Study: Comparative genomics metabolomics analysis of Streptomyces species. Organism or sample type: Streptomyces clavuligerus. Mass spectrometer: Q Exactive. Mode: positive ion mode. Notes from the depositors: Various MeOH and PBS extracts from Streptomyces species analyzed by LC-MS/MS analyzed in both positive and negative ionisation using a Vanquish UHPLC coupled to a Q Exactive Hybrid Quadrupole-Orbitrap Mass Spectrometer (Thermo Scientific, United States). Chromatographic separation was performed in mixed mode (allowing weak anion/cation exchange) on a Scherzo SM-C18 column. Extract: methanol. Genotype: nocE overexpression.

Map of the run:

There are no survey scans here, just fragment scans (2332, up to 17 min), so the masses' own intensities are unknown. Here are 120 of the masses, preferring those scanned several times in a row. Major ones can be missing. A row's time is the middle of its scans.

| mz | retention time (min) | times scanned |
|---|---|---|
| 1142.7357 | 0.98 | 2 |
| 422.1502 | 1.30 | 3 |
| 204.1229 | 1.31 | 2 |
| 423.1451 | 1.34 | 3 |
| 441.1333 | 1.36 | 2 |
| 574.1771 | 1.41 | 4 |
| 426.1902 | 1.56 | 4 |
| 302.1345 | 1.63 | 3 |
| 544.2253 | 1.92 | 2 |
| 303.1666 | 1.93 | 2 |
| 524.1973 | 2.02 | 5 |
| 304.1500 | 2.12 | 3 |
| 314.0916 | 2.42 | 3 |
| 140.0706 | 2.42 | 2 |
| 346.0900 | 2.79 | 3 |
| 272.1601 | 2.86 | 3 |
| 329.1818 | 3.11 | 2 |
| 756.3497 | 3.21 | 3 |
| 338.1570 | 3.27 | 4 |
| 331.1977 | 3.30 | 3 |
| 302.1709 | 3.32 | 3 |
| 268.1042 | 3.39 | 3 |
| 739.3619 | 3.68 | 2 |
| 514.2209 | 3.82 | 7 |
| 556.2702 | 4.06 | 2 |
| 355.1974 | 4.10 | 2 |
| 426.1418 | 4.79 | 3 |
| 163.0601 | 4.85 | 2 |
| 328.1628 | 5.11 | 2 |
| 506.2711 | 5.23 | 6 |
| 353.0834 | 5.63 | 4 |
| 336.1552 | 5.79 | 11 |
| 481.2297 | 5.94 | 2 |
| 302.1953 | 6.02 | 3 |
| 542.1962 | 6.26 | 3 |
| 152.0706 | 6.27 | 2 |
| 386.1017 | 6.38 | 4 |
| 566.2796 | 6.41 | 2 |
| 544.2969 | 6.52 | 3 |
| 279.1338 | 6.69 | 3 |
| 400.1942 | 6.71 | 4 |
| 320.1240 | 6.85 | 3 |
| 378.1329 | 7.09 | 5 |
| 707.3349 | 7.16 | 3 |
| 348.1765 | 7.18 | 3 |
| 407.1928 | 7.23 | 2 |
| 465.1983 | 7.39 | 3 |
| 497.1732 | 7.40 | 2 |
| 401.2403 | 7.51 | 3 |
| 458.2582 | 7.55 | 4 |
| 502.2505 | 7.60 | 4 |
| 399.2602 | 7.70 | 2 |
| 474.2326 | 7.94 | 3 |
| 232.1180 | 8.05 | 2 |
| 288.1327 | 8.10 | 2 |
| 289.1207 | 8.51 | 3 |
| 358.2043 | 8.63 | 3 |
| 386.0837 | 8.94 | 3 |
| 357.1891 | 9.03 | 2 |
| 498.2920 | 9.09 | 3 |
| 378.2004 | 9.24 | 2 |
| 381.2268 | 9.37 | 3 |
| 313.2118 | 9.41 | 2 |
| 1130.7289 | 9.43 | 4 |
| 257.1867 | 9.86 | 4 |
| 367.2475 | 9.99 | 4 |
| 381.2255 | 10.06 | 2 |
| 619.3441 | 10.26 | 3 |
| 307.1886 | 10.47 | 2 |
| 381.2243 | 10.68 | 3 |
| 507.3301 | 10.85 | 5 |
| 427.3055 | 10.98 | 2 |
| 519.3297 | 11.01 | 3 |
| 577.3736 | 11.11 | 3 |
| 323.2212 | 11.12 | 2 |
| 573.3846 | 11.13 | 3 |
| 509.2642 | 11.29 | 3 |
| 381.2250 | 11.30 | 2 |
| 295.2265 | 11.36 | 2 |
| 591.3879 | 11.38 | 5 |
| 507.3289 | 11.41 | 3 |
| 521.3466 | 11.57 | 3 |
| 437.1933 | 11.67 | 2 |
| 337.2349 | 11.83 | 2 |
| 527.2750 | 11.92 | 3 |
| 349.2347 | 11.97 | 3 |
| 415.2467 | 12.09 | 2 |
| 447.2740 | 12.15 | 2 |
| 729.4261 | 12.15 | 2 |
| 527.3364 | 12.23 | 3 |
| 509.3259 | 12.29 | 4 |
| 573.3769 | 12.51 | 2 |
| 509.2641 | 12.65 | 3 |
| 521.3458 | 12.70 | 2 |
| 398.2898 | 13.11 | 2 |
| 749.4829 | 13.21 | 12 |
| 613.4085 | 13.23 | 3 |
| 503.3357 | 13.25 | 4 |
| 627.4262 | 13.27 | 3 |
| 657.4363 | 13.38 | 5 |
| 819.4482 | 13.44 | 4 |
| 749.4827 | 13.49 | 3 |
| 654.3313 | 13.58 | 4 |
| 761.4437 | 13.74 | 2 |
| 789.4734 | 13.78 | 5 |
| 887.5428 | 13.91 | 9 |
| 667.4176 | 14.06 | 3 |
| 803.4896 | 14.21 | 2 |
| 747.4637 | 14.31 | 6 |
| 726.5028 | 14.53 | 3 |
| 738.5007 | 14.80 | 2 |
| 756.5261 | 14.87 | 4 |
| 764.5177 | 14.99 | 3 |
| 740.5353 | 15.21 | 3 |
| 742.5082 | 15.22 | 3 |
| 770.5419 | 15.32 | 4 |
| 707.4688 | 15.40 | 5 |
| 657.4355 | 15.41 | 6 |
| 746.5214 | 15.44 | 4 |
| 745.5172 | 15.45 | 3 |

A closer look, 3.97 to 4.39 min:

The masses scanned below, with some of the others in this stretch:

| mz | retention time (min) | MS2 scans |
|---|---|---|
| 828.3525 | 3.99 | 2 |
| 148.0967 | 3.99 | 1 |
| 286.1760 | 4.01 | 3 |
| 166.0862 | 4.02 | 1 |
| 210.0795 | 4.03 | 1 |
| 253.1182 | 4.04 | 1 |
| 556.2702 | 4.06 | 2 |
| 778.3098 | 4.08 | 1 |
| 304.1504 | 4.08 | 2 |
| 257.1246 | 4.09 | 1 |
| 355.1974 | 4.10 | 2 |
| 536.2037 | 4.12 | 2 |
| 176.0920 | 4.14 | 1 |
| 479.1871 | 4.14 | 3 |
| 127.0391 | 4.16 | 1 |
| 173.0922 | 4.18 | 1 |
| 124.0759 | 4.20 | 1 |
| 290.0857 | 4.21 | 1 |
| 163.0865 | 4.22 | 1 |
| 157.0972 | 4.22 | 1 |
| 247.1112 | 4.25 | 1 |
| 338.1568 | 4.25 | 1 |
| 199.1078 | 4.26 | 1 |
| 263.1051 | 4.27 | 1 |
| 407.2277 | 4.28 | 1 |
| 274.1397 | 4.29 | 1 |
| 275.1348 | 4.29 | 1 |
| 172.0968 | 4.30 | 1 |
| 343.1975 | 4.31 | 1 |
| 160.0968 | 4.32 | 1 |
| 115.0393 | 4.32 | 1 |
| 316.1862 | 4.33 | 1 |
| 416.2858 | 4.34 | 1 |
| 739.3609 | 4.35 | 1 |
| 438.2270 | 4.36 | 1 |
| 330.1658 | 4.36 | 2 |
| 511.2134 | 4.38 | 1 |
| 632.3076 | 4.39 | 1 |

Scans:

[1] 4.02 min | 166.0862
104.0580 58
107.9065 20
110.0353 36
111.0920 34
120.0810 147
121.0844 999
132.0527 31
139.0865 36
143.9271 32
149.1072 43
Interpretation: C9H12NO2+; most likely C9H11NO2 as [M+H]+. No structure assigned. Much of the strong signal is not assigned to this ion.

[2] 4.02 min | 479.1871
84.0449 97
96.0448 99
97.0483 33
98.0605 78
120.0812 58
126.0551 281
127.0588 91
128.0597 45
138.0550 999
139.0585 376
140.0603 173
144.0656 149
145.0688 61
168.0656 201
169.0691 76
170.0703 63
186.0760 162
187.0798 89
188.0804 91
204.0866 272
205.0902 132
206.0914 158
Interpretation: Likely (NAG)(NAM)-None, CC(=O)NC1C(OC2C(CO)OC(O)C(NC(C)=O)C2OC(C)C(=O)O)OC(CO)C(O)C1O or a close isomer (C19H32N2O13, [M+H-H2O]+). Likely class: Organooxygen compounds.
Peak assignments:
  204.0866: C8H14NO5+
  186.0760: C8H12NO4+
  168.0656: C8H10NO3+
  144.0656: C6H10NO3+
  138.0550: C7H8NO2+
  126.0551: C6H8NO2+
  120.0812: C8H10N+
  98.0605: C5H8NO+
  96.0448: C5H6NO+
  84.0449: C4H6NO+
Candidates, with the chance of each:
  12% (NAG)(NAM)-None, CC(=O)NC1C(OC2C(CO)OC(O)C(NC(C)=O)C2OC(C)C(=O)O)OC(CO)C(O)C1O as [M+H-H2O]+
  4% (NAG)(anNAM)-None, CC(=O)NC1C(OC2C3COC(O3)C(NC(C)=O)C2OC(C)C(=O)O)OC(CO)C(O)C1O as [M+H]+
  84% not listed

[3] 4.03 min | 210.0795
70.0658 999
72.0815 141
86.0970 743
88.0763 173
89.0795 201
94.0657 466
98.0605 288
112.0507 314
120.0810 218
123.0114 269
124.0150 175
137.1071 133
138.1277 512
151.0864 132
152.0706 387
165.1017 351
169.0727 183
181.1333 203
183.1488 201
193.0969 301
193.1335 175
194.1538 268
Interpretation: Ion formula probably C7H16NO4S+.

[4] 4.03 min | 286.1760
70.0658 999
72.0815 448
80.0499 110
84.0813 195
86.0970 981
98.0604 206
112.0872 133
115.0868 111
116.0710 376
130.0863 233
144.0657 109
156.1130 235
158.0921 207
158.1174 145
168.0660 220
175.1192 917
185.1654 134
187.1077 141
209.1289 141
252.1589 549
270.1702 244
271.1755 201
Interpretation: Ion formula probably C13H24N3O4+.
Peak assignments:
  209.1289: C11H17N2O2+ (C2H7NO2 lost)
  187.1077: C8H15N2O3+ (C5H9NO lost)
  185.1654: C10H21N2O+
  168.0660: C8H10NO3+
  158.1174: C8H16NO2+
  158.0921: C6H12N3O2+
  156.1130: C7H14N3O+
  144.0657: C6H10NO3+
  130.0863: C6H12NO2+
  116.0710: C5H10NO2+
  115.0868: C5H11N2O+
  112.0872: C5H10N3+
  98.0604: C5H8NO+
  86.0970: C5H12N+
  84.0813: C5H10N+
  80.0499: C5H6N+
  72.0815: C4H10N+
  70.0658: C4H8N+

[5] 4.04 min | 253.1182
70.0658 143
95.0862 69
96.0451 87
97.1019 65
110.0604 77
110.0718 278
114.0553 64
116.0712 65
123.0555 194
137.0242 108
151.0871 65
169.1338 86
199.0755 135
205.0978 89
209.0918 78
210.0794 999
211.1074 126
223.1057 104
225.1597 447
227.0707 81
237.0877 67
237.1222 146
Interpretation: Ion formula probably C12H17N2O4+. Much of the strong signal is not assigned to this ion.

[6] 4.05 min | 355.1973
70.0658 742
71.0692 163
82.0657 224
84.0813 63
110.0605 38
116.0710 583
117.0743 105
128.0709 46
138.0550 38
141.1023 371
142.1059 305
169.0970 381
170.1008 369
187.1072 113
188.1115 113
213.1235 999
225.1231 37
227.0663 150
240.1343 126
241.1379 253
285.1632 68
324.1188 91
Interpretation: [M+H]+ of C16H26N4O5; a weak lead is Ala-Ala-Pro-Pro, CC(N)C(=O)NC(C)C(=O)N1CCCC1C(=O)N1CCCC1C(=O)O or something close to it. Likely class: Polypeptides.
Peak assignments:
  240.1343: C11H18N3O3+
  227.0663: C9H11N2O5+
  213.1235: C10H17N2O3+
  187.1072: C8H15N2O3+
  169.0970: C8H13N2O2+
  141.1023: C7H13N2O+
  128.0709: C6H10NO2+
  116.0710: C5H10NO2+
  84.0813: C5H10N+
  82.0657: C5H8N+
  70.0658: C4H8N+
Candidates for C16H26N4O5 [M+H]+, with the chance of each:
  20% Ala-Ala-Pro-Pro, CC(N)C(=O)NC(C)C(=O)N1CCCC1C(=O)N1CCCC1C(=O)O
  9% CC(N)C(=O)N1CCCC1C(=O)NC(C)C(=O)N1CCCC1C(=O)O
  71% not listed

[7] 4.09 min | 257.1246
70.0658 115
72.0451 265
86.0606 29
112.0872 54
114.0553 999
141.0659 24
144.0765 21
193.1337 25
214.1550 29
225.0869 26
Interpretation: Ion formula probably C10H17N4O4+.
Peak assignments:
  114.0553: C5H8NO2+
  112.0872: C5H10N3+
  72.0451: C3H6NO+
  70.0658: C4H8N+

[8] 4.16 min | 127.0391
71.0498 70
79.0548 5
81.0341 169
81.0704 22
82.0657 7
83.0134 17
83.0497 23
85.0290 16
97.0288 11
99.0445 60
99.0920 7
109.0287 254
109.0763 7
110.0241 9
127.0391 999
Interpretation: Composition C6H7O3+; not identified further.
Peak assignments:
  127.0391: C6H7O3+ precursor
  109.0287: C6H5O2+ (H2O lost)
  99.0445: C5H7O2+ (CO lost)
  97.0288: C5H5O2+ (CH2O lost)
  85.0290: C4H5O2+ (C2H2O lost)
  83.0497: C5H7O+ (CO2 lost)
  83.0134: C4H3O2+ (C2H4O lost)
  81.0341: C5H5O+ (CH2O2 lost)
  71.0498: C4H7O+ (C2O2 lost)

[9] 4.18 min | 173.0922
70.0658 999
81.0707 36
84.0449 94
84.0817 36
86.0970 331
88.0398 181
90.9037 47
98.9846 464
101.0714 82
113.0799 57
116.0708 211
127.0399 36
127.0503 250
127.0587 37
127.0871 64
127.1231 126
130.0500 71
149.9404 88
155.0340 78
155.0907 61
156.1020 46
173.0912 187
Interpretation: Composition C7H13N2O3+; not identified further. Likely class: Carboxylic acids and derivatives. Possibly formed in the source.
Peak assignments:
  173.0912: C7H13N2O3+ precursor
  130.0500: C5H8NO3+ (C2H5N lost)
  127.0871: C6H11N2O+ (CH2O2 lost)
  127.0503: C5H7N2O2+ (C2H6O lost)
  116.0708: C5H10NO2+ (C2H3NO lost)
  101.0714: C4H9N2O+ (C3H4O2 lost)
  88.0398: C3H6NO2+ (C4H7NO lost)
  86.0970: C5H12N+ (C2HNO3 lost)
  84.0449: C4H6NO+ (C3H7NO2 lost)
  70.0658: C4H8N+

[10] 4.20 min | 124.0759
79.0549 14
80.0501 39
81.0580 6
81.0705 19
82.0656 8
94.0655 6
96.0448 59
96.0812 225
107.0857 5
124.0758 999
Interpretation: Composition C7H10NO+; not identified further.
Peak assignments:
  124.0758: C7H10NO+ precursor
  96.0812: C6H10N+ (CO lost)
  96.0448: C5H6NO+ (C2H4 lost)
  81.0705: C6H9+ (HNCO lost)
  80.0501: C5H6N+ (C2H4O lost)
  79.0549: C6H7+ (CH3NO lost)

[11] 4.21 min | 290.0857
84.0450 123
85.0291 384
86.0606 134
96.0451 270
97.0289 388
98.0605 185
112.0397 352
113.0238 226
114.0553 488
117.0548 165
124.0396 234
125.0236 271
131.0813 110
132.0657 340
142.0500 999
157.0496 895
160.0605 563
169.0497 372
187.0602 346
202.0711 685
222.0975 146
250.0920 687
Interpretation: C10H13N5NaO4+; most likely C10H13N5O4 as [M+Na]+. No structure assigned. This scan alone may not settle the call.
Peak assignments:
  202.0711: C7H9N5NaO+ (C3H4O3 lost)
  142.0500: C6H8NO3+
  132.0657: C5H10NO3+
  131.0813: C5H11N2O2+
  125.0236: C6H5O3+
  124.0396: C6H6NO2+
  117.0548: C5H9O3+
  114.0553: C5H8NO2+
  113.0238: C5H5O3+
  112.0397: C5H6NO2+
  98.0605: C5H8NO+
  97.0289: C5H5O2+
  96.0451: C5H6NO+
  86.0606: C4H8NO+
  85.0291: C4H5O2+
  84.0450: C4H6NO+
Candidates for C10H13N5O4 [M+Na]+, with the chance of each:
  20% 2'-Deoxyguanosine, N=c1nc(O)c2ncn(C3CC(O)C(CO)O3)c2[nH]1
  80% not listed

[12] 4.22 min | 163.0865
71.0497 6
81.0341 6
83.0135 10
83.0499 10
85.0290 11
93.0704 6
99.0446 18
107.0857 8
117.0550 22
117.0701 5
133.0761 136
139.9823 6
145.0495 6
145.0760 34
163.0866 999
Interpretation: C9H11N2O+; most likely C9H10N2O as [M+H]+. No structure assigned.
Peak assignments:
  163.0866: C9H11N2O+ precursor
  145.0760: C9H9N2+ (H2O lost)
  133.0761: C8H9N2+ (CH2O lost)
  107.0857: C8H11+ (CN2O lost)
  93.0704: C7H9+ (C2H2N2O lost)
  83.0499: C5H7O+ (C4H4N2 lost)
  81.0341: C5H5O+ (C4H6N2 lost)
  71.0497: C4H7O+ (C5H4N2 lost)
Candidates for C9H10N2O [M+H]+, with the chance of each:
  8% (2-Methyl-2H-indazol-3-yl)methanol, Cn1nc2ccccc2c1CO
  6% (1-methylindazol-6-yl)methanol, Cn1ncc2ccc(CO)cc21
  86% not listed

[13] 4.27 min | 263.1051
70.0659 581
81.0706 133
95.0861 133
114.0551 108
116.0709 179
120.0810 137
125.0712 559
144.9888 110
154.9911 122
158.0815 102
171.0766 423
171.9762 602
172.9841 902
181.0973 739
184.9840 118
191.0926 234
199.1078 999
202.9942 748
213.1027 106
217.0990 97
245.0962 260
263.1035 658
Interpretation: Low-mass fragments fit 171.0766 C7H11N2O3+, 158.0815 C7H12NO3+, 125.0712 C6H9N2O+, 120.0810 C8H10N+, 116.0709 C5H10NO2+, 114.0551 C5H8NO2+, 95.0861 C7H11+.

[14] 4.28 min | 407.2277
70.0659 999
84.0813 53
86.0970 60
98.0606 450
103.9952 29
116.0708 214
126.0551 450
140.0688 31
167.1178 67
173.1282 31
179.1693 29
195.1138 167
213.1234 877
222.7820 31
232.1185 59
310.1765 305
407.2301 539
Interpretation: C20H31N4O5+; most likely C20H30N4O5 as [M+H]+. No structure assigned.
Peak assignments:
  407.2301: C20H31N4O5+ precursor
  310.1765: C15H24N3O4+ (C5H7NO lost)
  232.1185: C10H18NO5+
  213.1234: C10H17N2O3+
  195.1138: C10H15N2O2+
  167.1178: C9H15N2O+
  126.0551: C6H8NO2+
  116.0708: C5H10NO2+
  98.0606: C5H8NO+
  86.0970: C5H12N+
  84.0813: C5H10N+
  70.0659: C4H8N+
Candidates for C20H30N4O5 [M+H]+, with the chance of each:
  22% O=C(O)C1CCCN1C(=O)C1CCCN1C(=O)C1CCCN1C(=O)C1CCCN1 (in silico)
  3% O=C(OC(=O)C1CCCN1C(=O)C1CCCN1)C1CCCN1C(=O)C1CCCN1
  75% not listed

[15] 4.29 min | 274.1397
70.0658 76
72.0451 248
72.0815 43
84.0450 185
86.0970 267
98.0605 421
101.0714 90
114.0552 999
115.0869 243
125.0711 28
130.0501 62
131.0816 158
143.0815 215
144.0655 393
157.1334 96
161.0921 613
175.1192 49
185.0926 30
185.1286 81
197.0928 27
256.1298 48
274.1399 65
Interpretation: C11H20N3O5+; most likely C11H19N3O5 as [M+H]+. No structure assigned.
Peak assignments:
  274.1399: C11H20N3O5+ precursor
  256.1298: C11H18N3O4+ (H2O lost)
  185.1286: C9H17N2O2+ (C2H3NO3 lost)
  161.0921: C6H13N2O3+
  157.1334: C8H17N2O+
  144.0655: C6H10NO3+
  143.0815: C6H11N2O2+
  131.0816: C5H11N2O2+
  130.0501: C5H8NO3+
  115.0869: C5H11N2O+
  114.0552: C5H8NO2+
  101.0714: C4H9N2O+
  98.0605: C5H8NO+
  86.0970: C5H12N+
  84.0450: C4H6NO+
  72.0815: C4H10N+
  72.0451: C3H6NO+
  70.0658: C4H8N+
Candidates for C11H19N3O5 [M+H]+, with the chance of each:
  13% CNC(=O)CCC(NC(=O)CCNC(C)=O)C(=O)O (in silico)
  12% CC(=O)NC(C)C(=O)NC(C)C(=O)NC(C)C(=O)O
  75% not listed

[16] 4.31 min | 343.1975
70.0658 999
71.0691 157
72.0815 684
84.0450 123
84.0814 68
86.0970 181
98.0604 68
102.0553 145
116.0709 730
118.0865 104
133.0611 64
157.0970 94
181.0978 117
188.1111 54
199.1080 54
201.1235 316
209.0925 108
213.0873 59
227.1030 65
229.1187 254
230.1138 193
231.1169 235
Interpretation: C15H27N4O5+; most likely C15H26N4O5 as [M+H]+. No structure assigned.
Peak assignments:
  230.1138: C9H16N3O4+
  229.1187: C10H17N2O4+
  227.1030: C10H15N2O4+
  213.0873: C9H13N2O4+
  209.0925: C10H13N2O3+
  201.1235: C9H17N2O3+
  199.1080: C9H15N2O3+
  181.0978: C9H13N2O2+
  157.0970: C7H13N2O2+
  133.0611: C4H9N2O3+
  118.0865: C5H12NO2+
  116.0709: C5H10NO2+
  102.0553: C4H8NO2+
  98.0604: C5H8NO+
  86.0970: C5H12N+
  84.0814: C5H10N+
  84.0450: C4H6NO+
  72.0815: C4H10N+
  70.0658: C4H8N+

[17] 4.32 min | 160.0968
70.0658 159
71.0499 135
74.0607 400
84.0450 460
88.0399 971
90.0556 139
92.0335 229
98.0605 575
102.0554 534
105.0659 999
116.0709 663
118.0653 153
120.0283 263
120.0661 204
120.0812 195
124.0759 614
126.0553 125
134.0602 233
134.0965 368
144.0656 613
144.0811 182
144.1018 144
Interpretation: C7H14NO3+; most likely C7H13NO3 as [M+H]+. No structure assigned.
Peak assignments:
  144.0656: C6H10NO3+ (CH4 lost)
  126.0553: C6H8NO2+
  124.0759: C7H10NO+ (2 H2O lost)
  120.0661: C4H10NO3+ (C3H4 lost)
  116.0709: C5H10NO2+ (C2H4O lost)
  102.0554: C4H8NO2+ (C3H6O lost)
  98.0605: C5H8NO+ (C2H6O2 lost)
  92.0335: C2H6NO3+ (C5H8 lost)
  90.0556: C3H8NO2+ (C4H6O lost)
  88.0399: C3H6NO2+ (C4H8O lost)
  84.0450: C4H6NO+ (C3H8O2 lost)
  74.0607: C3H8NO+ (C4H6O2 lost)
  71.0499: C4H7O+ (C3H7NO2 lost)
  70.0658: C4H8N+ (C3H6O3 lost)

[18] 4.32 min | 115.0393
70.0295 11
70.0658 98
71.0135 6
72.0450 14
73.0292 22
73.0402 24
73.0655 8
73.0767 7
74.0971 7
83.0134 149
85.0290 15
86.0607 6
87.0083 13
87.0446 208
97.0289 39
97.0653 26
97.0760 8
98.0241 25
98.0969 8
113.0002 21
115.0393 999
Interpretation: Mass differences fit H2O to 97.0289, CO to 87.0446, CH4O to 83.0134, C2H2O to 73.0292. Low-mass fragments fit 97.0289 C5H5O2+, 87.0446 C4H7O2+, 87.0083 C3H3O3+, 85.0290 C4H5O2+, 83.0134 C4H3O2+.

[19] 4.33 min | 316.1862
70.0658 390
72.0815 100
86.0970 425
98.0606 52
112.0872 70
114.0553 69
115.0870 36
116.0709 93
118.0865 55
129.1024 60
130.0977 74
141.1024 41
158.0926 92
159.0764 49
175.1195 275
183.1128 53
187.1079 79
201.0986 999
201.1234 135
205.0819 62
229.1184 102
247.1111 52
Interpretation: Ion formula probably C14H26N3O5+. This scan alone may not settle the call.
Peak assignments:
  229.1184: C10H17N2O4+ (C4H9NO lost)
  205.0819: C7H13N2O5+
  201.1234: C9H17N2O3+
  187.1079: C8H15N2O3+
  183.1128: C9H15N2O2+
  159.0764: C6H11N2O3+
  158.0926: C6H12N3O2+
  141.1024: C7H13N2O+
  130.0977: C5H12N3O+
  129.1024: C6H13N2O+
  118.0865: C5H12NO2+
  116.0709: C5H10NO2+
  114.0553: C5H8NO2+
  112.0872: C5H10N3+
  98.0606: C5H8NO+
  86.0970: C5H12N+
  72.0815: C4H10N+
  70.0658: C4H8N+

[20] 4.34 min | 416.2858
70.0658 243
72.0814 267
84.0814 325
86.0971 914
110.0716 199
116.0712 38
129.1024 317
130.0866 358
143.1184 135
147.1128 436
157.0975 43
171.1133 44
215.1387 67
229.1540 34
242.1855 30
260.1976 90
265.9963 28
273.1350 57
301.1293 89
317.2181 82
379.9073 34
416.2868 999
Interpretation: C19H38N5O5+; most likely C19H37N5O5 as [M+H]+. No structure assigned.
Peak assignments:
  416.2868: C19H38N5O5+ precursor
  317.2181: C14H29N4O4+ (C5H9NO lost)
  260.1976: C12H26N3O3+
  215.1387: C10H19N2O3+
  171.1133: C8H15N2O2+
  157.0975: C7H13N2O2+
  147.1128: C6H15N2O2+
  143.1184: C7H15N2O+
  130.0866: C6H12NO2+
  129.1024: C6H13N2O+
  116.0712: C5H10NO2+
  110.0716: C5H8N3+
  86.0971: C5H12N+
  84.0814: C5H10N+
  72.0814: C4H10N+
  70.0658: C4H8N+

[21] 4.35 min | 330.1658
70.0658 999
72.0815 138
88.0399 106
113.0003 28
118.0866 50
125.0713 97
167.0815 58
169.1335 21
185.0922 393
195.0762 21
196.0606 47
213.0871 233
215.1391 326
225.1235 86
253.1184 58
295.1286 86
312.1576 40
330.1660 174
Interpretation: [M+H]+ of C14H23N3O6; a weak lead is Asp-Pro-Val, CC(C)C(NC(=O)C1CCCN1C(=O)C(N)CC(=O)O)C(=O)O or something close to it.
Peak assignments:
  330.1660: C14H24N3O6+ precursor
  295.1286: C14H19N2O5+ (H2O + NH3 lost)
  253.1184: C12H17N2O4+ (C2H7NO2 lost)
  225.1235: C11H17N2O3+
  215.1391: C10H19N2O3+
  213.0871: C9H13N2O4+
  196.0606: C9H10NO4+
  185.0922: C8H13N2O3+
  167.0815: C8H11N2O2+
  125.0713: C6H9N2O+
  118.0866: C5H12NO2+
  88.0399: C3H6NO2+
  72.0815: C4H10N+
  70.0658: C4H8N+

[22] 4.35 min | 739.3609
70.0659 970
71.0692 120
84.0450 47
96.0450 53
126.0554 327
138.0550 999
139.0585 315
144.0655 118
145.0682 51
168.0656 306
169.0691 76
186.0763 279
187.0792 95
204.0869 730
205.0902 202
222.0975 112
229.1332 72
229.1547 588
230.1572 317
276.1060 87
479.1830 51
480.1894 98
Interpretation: Low-mass fragments fit 168.0656 C8H10NO3+, 144.0655 C6H10NO3+, 138.0550 C7H8NO2+, 126.0554 C6H8NO2+.

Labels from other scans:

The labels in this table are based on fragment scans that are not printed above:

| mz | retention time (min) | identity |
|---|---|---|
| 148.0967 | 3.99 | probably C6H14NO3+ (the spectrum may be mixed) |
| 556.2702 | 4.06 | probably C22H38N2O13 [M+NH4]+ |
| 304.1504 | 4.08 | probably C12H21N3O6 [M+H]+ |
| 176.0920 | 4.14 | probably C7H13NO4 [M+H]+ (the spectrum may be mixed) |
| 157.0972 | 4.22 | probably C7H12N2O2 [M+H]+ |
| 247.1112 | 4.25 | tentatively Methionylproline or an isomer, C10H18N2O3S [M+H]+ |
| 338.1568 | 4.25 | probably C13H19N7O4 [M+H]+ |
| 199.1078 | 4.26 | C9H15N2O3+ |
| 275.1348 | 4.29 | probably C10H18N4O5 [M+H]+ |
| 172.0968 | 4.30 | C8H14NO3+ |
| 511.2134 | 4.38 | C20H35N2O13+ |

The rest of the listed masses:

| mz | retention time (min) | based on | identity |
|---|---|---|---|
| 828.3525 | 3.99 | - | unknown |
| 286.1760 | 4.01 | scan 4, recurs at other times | tentatively C13H24N3O4+ (perhaps background, or a peak's tail) |
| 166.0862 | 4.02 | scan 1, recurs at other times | probably C9H11NO2 [M+H]+ (the spectrum may be mixed) (perhaps background, or a peak's tail) |
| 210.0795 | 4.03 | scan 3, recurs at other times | tentatively C7H16NO4S+ (perhaps background, or a peak's tail) |
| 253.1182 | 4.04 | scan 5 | tentatively C12H17N2O4+ (the spectrum may be mixed) |
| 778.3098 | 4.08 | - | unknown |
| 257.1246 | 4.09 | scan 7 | tentatively C10H17N4O4+ |
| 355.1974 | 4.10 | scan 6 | tentatively Ala-Ala-Pro-Pro or an isomer, C16H26N4O5 [M+H]+ |
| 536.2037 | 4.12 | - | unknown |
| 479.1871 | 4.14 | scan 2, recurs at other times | likely (NAG)(NAM)-None or an isomer, C19H32N2O13 [M+H-H2O]+ (perhaps background, or a peak's tail) |
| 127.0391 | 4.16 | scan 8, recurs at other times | C6H7O3+ (perhaps background, or a peak's tail) |
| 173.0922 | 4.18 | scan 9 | C7H13N2O3+ |
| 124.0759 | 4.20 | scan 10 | C7H10NO+ |
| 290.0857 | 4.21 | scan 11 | probably C10H13N5O4 [M+Na]+ |
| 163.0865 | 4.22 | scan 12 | probably C9H10N2O [M+H]+ |
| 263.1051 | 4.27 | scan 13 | unknown |
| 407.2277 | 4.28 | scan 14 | probably C20H30N4O5 [M+H]+ |
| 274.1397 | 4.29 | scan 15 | probably C11H19N3O5 [M+H]+ |
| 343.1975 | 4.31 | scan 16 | probably C15H26N4O5 [M+H]+ |
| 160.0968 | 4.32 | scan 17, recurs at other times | probably C7H13NO3 [M+H]+ (perhaps background, or a peak's tail) |
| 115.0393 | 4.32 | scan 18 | unknown |
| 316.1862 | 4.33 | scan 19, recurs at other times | tentatively C14H26N3O5+ (perhaps background, or a peak's tail) |
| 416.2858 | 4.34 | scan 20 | probably C19H37N5O5 [M+H]+ |
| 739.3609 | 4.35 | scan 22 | unknown |
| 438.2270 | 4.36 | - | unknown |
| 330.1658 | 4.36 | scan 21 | tentatively Asp-Pro-Val or an isomer, C14H23N3O6 [M+H]+ |
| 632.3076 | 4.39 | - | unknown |